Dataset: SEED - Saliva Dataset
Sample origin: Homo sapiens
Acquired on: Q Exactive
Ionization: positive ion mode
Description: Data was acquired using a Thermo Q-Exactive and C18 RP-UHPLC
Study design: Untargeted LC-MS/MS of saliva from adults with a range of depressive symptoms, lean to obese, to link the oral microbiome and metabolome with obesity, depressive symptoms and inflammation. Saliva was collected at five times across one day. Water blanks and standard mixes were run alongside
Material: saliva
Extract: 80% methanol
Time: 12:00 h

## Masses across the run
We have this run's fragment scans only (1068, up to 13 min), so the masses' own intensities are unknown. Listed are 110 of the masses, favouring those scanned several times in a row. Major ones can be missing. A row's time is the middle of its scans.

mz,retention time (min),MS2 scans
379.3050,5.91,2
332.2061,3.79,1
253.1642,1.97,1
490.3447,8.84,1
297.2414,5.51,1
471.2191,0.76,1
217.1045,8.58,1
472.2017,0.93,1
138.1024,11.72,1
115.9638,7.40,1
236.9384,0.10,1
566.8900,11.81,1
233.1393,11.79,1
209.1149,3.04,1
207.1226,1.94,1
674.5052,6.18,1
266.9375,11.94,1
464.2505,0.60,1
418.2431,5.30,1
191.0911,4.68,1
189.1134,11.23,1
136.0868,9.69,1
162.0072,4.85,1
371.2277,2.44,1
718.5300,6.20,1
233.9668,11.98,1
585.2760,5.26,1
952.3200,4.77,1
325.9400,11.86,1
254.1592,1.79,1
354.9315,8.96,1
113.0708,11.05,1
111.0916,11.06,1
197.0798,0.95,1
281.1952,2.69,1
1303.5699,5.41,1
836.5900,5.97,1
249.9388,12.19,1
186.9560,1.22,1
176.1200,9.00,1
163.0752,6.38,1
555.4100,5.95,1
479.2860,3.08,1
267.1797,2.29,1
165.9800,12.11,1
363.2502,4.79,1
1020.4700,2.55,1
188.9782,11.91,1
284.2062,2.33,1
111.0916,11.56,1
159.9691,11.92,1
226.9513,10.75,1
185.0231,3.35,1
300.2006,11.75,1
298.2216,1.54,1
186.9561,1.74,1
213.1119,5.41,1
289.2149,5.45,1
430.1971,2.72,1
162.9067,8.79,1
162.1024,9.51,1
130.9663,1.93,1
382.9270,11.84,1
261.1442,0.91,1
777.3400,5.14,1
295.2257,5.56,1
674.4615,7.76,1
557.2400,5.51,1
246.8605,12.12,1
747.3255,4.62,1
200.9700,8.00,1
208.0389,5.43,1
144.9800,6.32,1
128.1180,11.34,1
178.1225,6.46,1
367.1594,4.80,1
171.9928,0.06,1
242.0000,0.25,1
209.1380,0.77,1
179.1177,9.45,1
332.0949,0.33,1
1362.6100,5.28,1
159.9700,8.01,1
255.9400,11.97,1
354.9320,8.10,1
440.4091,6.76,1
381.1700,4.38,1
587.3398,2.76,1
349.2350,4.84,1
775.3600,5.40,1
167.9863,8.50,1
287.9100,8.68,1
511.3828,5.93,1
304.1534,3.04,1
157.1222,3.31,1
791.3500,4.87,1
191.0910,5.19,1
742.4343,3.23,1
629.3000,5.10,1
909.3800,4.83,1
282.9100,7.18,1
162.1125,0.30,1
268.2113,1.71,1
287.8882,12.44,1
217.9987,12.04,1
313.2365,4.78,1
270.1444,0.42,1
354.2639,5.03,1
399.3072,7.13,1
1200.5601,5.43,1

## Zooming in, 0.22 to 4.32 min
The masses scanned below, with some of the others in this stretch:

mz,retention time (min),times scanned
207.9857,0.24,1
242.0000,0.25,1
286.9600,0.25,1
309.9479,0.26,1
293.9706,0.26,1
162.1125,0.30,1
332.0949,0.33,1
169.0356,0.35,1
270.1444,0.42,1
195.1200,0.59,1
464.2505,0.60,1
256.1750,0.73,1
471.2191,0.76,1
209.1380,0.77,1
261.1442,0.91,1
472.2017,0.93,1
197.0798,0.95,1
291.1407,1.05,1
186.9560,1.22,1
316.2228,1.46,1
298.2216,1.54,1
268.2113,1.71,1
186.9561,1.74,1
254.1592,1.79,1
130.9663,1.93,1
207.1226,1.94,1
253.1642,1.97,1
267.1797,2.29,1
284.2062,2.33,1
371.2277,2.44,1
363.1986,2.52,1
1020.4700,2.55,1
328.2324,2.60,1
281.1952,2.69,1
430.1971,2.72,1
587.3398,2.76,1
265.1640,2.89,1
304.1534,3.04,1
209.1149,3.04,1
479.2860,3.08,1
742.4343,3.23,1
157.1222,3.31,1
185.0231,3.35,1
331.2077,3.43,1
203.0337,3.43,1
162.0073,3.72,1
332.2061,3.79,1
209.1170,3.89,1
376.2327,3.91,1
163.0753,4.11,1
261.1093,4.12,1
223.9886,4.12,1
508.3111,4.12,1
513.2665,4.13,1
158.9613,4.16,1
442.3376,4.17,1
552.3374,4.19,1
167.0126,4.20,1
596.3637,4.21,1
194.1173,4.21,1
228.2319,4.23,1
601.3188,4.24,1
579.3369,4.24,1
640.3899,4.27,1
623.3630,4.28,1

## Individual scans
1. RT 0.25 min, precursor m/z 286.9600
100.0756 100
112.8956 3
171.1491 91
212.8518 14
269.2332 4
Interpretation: Formula: undetermined. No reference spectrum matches.

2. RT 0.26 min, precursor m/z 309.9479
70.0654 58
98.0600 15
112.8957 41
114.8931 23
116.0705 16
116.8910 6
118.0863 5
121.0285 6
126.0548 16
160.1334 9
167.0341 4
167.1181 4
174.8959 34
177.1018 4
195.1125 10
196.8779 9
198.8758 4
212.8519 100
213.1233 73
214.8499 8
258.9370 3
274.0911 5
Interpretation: Fragments with one fitting formula: 98.0600 C5H8NO+, 70.0654 C4H8N+. Formula: undetermined. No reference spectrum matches.

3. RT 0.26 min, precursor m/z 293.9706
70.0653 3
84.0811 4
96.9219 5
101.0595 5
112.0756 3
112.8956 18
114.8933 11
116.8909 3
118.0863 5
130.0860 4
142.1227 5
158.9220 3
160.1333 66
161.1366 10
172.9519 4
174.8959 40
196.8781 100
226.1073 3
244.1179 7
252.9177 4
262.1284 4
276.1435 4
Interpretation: Formula: undetermined. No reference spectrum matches.

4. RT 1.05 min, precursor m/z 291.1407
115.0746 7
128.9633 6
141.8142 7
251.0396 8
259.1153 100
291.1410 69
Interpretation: Tentative composition C11H24NaO7+. This ion alone may not settle the call.
Peak formulas, by exact mass:
  115.0746 C6H11O2+
  259.1153 C10H20NaO6+
  291.1410 precursor

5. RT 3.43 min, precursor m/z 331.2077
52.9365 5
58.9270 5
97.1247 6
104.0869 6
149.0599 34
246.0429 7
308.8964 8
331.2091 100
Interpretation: Tentative composition C15H32NaO6+. This ion alone may not settle the call.

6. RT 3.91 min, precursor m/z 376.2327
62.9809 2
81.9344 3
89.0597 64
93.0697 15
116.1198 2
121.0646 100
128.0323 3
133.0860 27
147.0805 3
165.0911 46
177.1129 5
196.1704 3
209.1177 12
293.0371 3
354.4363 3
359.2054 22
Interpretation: The ion is C18H34NO7+. Likely class: Phenol ethers.
Peak formulas, by exact mass:
  89.0597 C4H9O2+
  93.0697 C7H9+
  121.0646 C8H9O+
  133.0860 C6H13O3+
  165.0911 C10H13O2+
  177.1129 C8H17O4+
  359.2054 C18H31O7+

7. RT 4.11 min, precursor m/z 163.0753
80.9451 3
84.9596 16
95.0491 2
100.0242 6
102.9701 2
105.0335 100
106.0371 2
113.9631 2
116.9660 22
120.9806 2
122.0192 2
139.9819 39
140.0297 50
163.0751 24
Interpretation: The ion is C10H11O2+.

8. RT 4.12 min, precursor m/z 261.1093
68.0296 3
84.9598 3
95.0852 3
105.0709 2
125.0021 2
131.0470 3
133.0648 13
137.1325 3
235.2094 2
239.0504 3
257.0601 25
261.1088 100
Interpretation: The ion is C13H18NaO4+. This ion alone may not settle the call.

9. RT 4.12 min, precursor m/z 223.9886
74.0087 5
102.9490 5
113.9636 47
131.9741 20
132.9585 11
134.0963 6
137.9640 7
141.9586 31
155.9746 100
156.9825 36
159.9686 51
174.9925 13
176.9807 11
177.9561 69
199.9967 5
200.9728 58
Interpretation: Likely inorganic or metal-containing ion.

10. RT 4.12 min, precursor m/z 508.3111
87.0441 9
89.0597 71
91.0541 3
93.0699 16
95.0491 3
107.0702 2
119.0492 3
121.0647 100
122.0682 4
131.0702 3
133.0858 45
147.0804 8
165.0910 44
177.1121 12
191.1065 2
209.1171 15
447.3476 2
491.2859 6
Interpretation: Likely OCCOCCOCCOCCOCCOCCOCCOCCOCCOc1ccccc1 (C24H42O10, [M+NH4]+). Likely class: Phenol ethers.
Possible structures for C24H42O10 [M+NH4]+ (probability):
  0.76 OCCOCCOCCOCCOCCOCCOCCOCCOCCOc1ccccc1
  0.24 none of these
Peak formulas, by exact mass:
  87.0441 C4H7O2+
  89.0597 C4H9O2+ (*CCOCCO)
  93.0699 C7H9+
  121.0647 C8H9O+ (*CCOc1ccccc1)
  133.0858 C6H13O3+ (*CCOCCOCCO)
  147.0804 C10H11O+
  165.0910 C10H13O2+ (*CCOCCOc1ccccc1)
  177.1121 C8H17O4+ (*CCOCCOCCOCCO)
  209.1171 C12H17O3+ (*CCOCCOCCOc1ccccc1)
  491.2859 C24H43O10+

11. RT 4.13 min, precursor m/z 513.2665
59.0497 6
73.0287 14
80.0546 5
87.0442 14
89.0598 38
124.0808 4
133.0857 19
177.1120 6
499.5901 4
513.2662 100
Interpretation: Elutes with scan 10, and together they fit one molecule, C24H42O10, as [M+NH4]+ there and [M+Na]+ here. Likely OCCOCCOCCOCCOCCOCCOCCOCCOCCOc1ccccc1 (C24H42O10, [M+Na]+). Likely class: Phenol ethers. This ion alone may not settle the call.
Peak formulas, by exact mass:
  59.0497 C3H7O+
  73.0287 C3H5O2+
  87.0442 C4H7O2+
  89.0598 C4H9O2+ (*CCOCCO)
  133.0857 C6H13O3+ (*CCOCCOCCO)
  177.1120 C8H17O4+ (*CCOCCOCCOCCO)
  513.2662 precursor

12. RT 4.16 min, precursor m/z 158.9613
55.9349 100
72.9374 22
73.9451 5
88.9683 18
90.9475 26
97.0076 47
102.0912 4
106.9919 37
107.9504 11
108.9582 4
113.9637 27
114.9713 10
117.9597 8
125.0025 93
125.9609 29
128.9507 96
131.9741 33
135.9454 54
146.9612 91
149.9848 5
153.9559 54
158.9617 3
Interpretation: Likely salt cluster ion.

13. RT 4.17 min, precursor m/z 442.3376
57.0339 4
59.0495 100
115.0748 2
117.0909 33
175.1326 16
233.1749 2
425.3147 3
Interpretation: Likely PPG (7), CC(O)COC(C)COC(C)COC(C)COC(C)COC(C)COC(C)CO (C21H44O8, [M+NH4]+). Likely class: Organooxygen compounds.
Possible structures for C21H44O8 [M+NH4]+ (probability):
  0.85 PPG (7), CC(O)COC(C)COC(C)COC(C)COC(C)COC(C)COC(C)CO
  0.03 CC(O)COCC(C)OCC(C)OCC(C)OCC(C)OCC(C)OCC(C)O
  0.12 none of these
Peak formulas, by exact mass:
  59.0495 C3H7O+
  117.0909 C6H13O2+
  175.1326 C9H19O3+

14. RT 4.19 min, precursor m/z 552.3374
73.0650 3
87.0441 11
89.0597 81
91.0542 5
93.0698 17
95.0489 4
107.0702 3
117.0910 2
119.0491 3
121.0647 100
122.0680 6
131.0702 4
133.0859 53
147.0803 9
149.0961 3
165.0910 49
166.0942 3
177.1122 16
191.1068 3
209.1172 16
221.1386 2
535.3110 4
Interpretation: Likely OCCOCCOCCOCCOCCOCCOCCOCCOCCOCCOc1ccccc1 (C26H46O11, [M+NH4]+). Likely class: Phenol ethers.
Possible structures for C26H46O11 [M+NH4]+ (probability):
  0.74 OCCOCCOCCOCCOCCOCCOCCOCCOCCOCCOc1ccccc1
  0.26 none of these
Peak formulas, by exact mass:
  87.0441 C4H7O2+
  89.0597 C4H9O2+ (*CCOCCO)
  91.0542 C7H7+
  93.0698 C7H9+
  121.0647 C8H9O+ (*CCOc1ccccc1)
  131.0702 C6H11O3+
  133.0859 C6H13O3+ (*CCOCCOCCO)
  147.0803 C10H11O+
  165.0910 C10H13O2+ (*CCOCCOc1ccccc1)
  177.1122 C8H17O4+ (*CCOCCOCCOCCO)
  209.1172 C12H17O3+ (*CCOCCOCCOc1ccccc1)
  535.3110 C26H47O11+

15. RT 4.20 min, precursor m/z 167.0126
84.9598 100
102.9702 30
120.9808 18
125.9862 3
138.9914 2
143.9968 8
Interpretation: Likely inorganic or metal-containing ion.

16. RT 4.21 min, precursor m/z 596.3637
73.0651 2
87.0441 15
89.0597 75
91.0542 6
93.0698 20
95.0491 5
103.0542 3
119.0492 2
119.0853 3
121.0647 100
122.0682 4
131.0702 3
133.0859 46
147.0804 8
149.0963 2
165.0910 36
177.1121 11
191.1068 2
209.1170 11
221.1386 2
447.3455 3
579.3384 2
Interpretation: Likely OCCOCCOCCOCCOCCOCCOCCOCCOCCOCCOCCOc1ccccc1 (C28H50O12, [M+NH4]+).
Possible structures for C28H50O12 [M+NH4]+ (probability):
  0.77 OCCOCCOCCOCCOCCOCCOCCOCCOCCOCCOCCOc1ccccc1
  0.23 none of these
Peak formulas, by exact mass:
  87.0441 C4H7O2+
  89.0597 C4H9O2+ (*CCOCCO)
  91.0542 C7H7+
  93.0698 C7H9+
  95.0491 C6H7O+ (*Oc1ccccc1)
  121.0647 C8H9O+ (*CCOc1ccccc1)
  133.0859 C6H13O3+ (*CCOCCOCCO)
  147.0804 C10H11O+
  165.0910 C10H13O2+ (*CCOCCOc1ccccc1)
  177.1121 C8H17O4+ (*CCOCCOCCOCCO)
  209.1170 C12H17O3+ (*CCOCCOCCOc1ccccc1)

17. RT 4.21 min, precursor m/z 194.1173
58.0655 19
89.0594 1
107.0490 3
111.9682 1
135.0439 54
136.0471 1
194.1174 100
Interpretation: [M]+ of C11H16NO2; best candidate, uncertain: (4-carboxyphenyl)methyl-trimethylazanium, C[N+](C)(C)Cc1ccc(C(=O)O)cc1.
Possible structures for C11H16NO2 [M]+ (probability):
  0.58 (4-carboxyphenyl)methyl-trimethylazanium, C[N+](C)(C)Cc1ccc(C(=O)O)cc1
  0.06 (3-carboxyphenyl)methyl-trimethylazanium, C[N+](C)(C)Cc1cccc(C(=O)O)c1
  0.36 none of these
Peak formulas, by exact mass:
  58.0655 C3H8N+
  107.0490 C7H7O+
  135.0439 C8H7O2+
  194.1174 precursor

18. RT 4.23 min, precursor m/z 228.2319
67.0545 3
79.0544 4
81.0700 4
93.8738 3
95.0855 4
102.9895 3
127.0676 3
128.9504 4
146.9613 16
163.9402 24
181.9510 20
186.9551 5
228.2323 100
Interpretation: Likely inorganic or metal-containing ion.

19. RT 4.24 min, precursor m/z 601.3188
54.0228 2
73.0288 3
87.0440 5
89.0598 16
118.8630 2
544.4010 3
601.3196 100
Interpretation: Elutes with scan 16, and the two masses fit one molecule, C28H50O12, as [M+NH4]+ there and [M+Na]+ here. From this scan alone: Likely CCCCOCCOCCOC(=O)C(C)OC(=O)CCCCC(=O)OC(C)C(=O)OCCOCCOCCCC (C28H50O12, [M+Na]+).
Possible structures for C28H50O12 [M+Na]+ (probability):
  0.70 CCCCOCCOCCOC(=O)C(C)OC(=O)CCCCC(=O)OC(C)C(=O)OCCOCCOCCCC
  0.30 none of these
Peak formulas, by exact mass:
  73.0288 C3H5O2+
  87.0440 C4H7O2+
  89.0598 C4H9O2+
  601.3196 precursor

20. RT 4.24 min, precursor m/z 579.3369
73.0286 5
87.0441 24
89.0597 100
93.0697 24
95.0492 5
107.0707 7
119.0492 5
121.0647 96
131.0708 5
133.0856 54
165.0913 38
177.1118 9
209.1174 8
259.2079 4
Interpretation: Comes out with scan 16, and together they fit one molecule, C28H50O12, as [M+NH4]+ there and [M+H]+ here. [M+H]+ of C28H50O12; best candidate, uncertain: OCCOCCOCCOCCOCCOCCOCCOCCOCCOCCOCCOc1ccccc1. Likely class: Phenol ethers.
Possible structures for C28H50O12 [M+H]+ (probability):
  0.68 OCCOCCOCCOCCOCCOCCOCCOCCOCCOCCOCCOc1ccccc1
  0.32 none of these
Peak formulas, by exact mass:
  73.0286 C3H5O2+
  87.0441 C4H7O2+
  89.0597 C4H9O2+
  93.0697 C7H9+
  95.0492 C6H7O+
  107.0707 C4H11O3+
  119.0492 C8H7O+
  121.0647 C8H9O+
  131.0708 C6H11O3+
  133.0856 C6H13O3+
  165.0913 C10H13O2+
  177.1118 C8H17O4+
  209.1174 C12H17O3+

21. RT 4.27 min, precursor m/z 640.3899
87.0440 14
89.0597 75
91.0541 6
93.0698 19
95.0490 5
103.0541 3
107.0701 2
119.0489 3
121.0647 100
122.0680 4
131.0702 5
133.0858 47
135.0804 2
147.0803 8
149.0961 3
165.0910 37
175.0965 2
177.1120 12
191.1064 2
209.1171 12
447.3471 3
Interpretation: Likely OCCOCCOCCOCCOCCOCCOCCOCCOCCOCCOCCOCCOc1ccccc1 (C30H54O13, [M+NH4]+). Likely class: Phenol ethers.
Possible structures for C30H54O13 [M+NH4]+ (probability):
  0.75 OCCOCCOCCOCCOCCOCCOCCOCCOCCOCCOCCOCCOc1ccccc1
  0.25 none of these
Peak formulas, by exact mass:
  87.0440 C4H7O2+
  89.0597 C4H9O2+ (*CCOCCO)
  91.0541 C7H7+
  93.0698 C7H9+
  95.0490 C6H7O+ (*Oc1ccccc1)
  121.0647 C8H9O+ (*CCOc1ccccc1)
  131.0702 C6H11O3+
  133.0858 C6H13O3+ (*CCOCCOCCO)
  147.0803 C10H11O+
  165.0910 C10H13O2+ (*CCOCCOc1ccccc1)
  177.1120 C8H17O4+ (*CCOCCOCCOCCO)
  209.1171 C12H17O3+ (*CCOCCOCCOc1ccccc1)

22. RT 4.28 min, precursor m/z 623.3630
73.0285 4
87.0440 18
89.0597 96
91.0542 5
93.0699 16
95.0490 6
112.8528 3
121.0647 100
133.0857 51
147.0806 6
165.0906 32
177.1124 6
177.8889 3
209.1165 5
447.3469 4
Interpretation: Elutes with scan 21, and the two masses fit one molecule, C30H54O13, as [M+NH4]+ there and [M+H]+ here. Likely OCCOCCOCCOCCOCCOCCOCCOCCOCCOCCOCCOCCOc1ccccc1 (C30H54O13, [M+H]+). Likely class: Phenol ethers.
Possible structures for C30H54O13 [M+H]+ (probability):
  0.72 OCCOCCOCCOCCOCCOCCOCCOCCOCCOCCOCCOCCOc1ccccc1
  0.28 none of these
Peak formulas, by exact mass:
  73.0285 C3H5O2+
  87.0440 C4H7O2+
  89.0597 C4H9O2+ (*CCOCCO)
  91.0542 C7H7+
  93.0699 C7H9+
  95.0490 C6H7O+ (*Oc1ccccc1)
  121.0647 C8H9O+ (*CCOc1ccccc1)
  133.0857 C6H13O3+ (*CCOCCOCCO)
  147.0806 C10H11O+
  165.0906 C10H13O2+ (*CCOCCOc1ccccc1)
  177.1124 C8H17O4+ (*CCOCCOCCOCCO)
  209.1165 C12H17O3+ (*CCOCCOCCOc1ccccc1)
  447.3469 C28H47O4+

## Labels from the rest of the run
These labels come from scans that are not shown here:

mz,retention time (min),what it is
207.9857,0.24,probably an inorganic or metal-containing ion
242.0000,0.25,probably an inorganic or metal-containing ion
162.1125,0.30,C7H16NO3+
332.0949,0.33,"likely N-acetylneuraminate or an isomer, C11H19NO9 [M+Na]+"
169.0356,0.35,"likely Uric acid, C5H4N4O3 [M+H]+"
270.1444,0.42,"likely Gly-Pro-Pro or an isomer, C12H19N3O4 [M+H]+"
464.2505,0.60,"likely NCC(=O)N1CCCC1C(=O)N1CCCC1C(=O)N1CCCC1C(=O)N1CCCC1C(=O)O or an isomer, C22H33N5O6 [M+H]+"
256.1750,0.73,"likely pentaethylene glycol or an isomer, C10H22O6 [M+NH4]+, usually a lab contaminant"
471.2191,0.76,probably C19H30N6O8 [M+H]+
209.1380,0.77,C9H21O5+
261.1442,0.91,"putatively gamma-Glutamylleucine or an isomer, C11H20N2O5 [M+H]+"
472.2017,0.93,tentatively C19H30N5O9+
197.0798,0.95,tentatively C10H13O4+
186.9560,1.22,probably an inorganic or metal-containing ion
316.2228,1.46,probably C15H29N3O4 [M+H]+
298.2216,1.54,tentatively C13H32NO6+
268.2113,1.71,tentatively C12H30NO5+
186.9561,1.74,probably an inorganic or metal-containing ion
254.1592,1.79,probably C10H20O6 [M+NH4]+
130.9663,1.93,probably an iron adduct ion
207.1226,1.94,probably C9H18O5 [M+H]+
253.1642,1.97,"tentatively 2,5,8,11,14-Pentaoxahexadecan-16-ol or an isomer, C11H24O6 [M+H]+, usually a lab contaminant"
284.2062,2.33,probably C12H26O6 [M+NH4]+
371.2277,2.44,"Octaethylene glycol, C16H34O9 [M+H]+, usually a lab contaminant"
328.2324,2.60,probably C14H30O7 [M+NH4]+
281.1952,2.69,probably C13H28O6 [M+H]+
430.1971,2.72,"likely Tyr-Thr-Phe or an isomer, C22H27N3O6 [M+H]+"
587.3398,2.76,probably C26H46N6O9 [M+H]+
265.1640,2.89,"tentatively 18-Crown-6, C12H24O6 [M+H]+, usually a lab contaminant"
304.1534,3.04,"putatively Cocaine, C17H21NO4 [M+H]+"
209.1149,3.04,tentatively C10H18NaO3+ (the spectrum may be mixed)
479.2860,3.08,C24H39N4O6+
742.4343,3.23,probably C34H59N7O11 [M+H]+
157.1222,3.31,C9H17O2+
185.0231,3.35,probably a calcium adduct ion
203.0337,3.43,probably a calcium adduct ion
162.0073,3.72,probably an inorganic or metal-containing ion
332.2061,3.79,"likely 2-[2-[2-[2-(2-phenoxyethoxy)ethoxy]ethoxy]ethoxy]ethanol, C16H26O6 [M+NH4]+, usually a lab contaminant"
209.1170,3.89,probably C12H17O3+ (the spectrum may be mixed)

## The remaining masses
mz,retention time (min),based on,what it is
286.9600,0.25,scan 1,not assigned
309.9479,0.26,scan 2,not assigned
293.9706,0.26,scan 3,not assigned
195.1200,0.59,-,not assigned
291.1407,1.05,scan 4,tentatively C11H24NaO7+
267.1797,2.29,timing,probably [M+H]+ of the molecule that gives 284.2062 (C12H26O6)
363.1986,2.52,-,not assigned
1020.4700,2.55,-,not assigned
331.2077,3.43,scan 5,tentatively C15H32NaO6+
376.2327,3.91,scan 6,"C18H34NO7+, in a PEG-type series, so probably a contaminant"
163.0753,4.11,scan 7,probably C10H11O2+
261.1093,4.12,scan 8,probably C13H18NaO4+
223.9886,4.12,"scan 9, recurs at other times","probably an inorganic or metal-containing ion (perhaps background, or a peak's tail)"
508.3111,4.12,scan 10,"likely OCCOCCOCCOCCOCCOCCOCCOCCOCCOc1ccccc1, C24H42O10 [M+NH4]+, usually a lab contaminant"
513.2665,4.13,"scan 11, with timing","probably [M+Na]+ of the molecule that gives 508.3111 (likely OCCOCCOCCOCCOCCOCCOCCOCCOCCOc1ccccc1), usually a lab contaminant"
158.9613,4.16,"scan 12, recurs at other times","probably a salt cluster ion (perhaps background, or a peak's tail)"
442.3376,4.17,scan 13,"likely PPG (7), C21H44O8 [M+NH4]+, usually a lab contaminant"
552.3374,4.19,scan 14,"likely OCCOCCOCCOCCOCCOCCOCCOCCOCCOCCOc1ccccc1, C26H46O11 [M+NH4]+, usually a lab contaminant"
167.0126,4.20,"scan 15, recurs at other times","probably an inorganic or metal-containing ion (perhaps background, or a peak's tail)"
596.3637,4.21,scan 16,"likely OCCOCCOCCOCCOCCOCCOCCOCCOCCOCCOCCOc1ccccc1, C28H50O12 [M+NH4]+, usually a lab contaminant"
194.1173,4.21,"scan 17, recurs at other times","tentatively (4-carboxyphenyl)methyl-trimethylazanium, C11H16NO2 [M]+, usually a lab contaminant (perhaps background, or a peak's tail)"
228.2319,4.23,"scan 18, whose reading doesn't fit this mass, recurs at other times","not assigned (perhaps background, or a peak's tail)"
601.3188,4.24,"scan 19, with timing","likely CCCCOCCOCCOC(=O)C(C)OC(=O)CCCCC(=O)OC(C)C(=O)OCCOCCOCCCC, C28H50O12 [M+Na]+, though it may just be [M+Na]+ of the molecule that gives 596.3637 (likely OCCOCCOCCOCCOCCOCCOCCOCCOCCOCCOCCOc1ccccc1), usually a lab contaminant"
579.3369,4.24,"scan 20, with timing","probably [M+H]+ of the molecule that gives 596.3637 (likely OCCOCCOCCOCCOCCOCCOCCOCCOCCOCCOCCOc1ccccc1), usually a lab contaminant"
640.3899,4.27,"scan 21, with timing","probably [M+NH4]+ of the molecule that gives 623.3630 (C30H54O13), usually a lab contaminant"
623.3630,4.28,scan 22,"likely OCCOCCOCCOCCOCCOCCOCCOCCOCCOCCOCCOCCOc1ccccc1, C30H54O13 [M+H]+, usually a lab contaminant"

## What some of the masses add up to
- At 2.33 min, 2 masses probably come from one molecule, C12H26O6: 284.2062 [M+NH4]+ and 267.1797 [M+H]+.
- At 4.12 min, 2 masses probably come from one molecule, likely OCCOCCOCCOCCOCCOCCOCCOCCOCCOc1ccccc1 (C24H42O10), usually a lab contaminant: 508.3111 [M+NH4]+ and 513.2665 [M+Na]+.
- At 4.21 min, 2 masses probably come from one molecule, likely OCCOCCOCCOCCOCCOCCOCCOCCOCCOCCOCCOc1ccccc1 (C28H50O12), usually a lab contaminant: 596.3637 [M+NH4]+ and 579.3369 [M+H]+.
- At 4.28 min, 2 masses probably come from one molecule, likely OCCOCCOCCOCCOCCOCCOCCOCCOCCOCCOCCOCCOc1ccccc1 (C30H54O13), usually a lab contaminant: 623.3630 [M+H]+ and 640.3899 [M+NH4]+.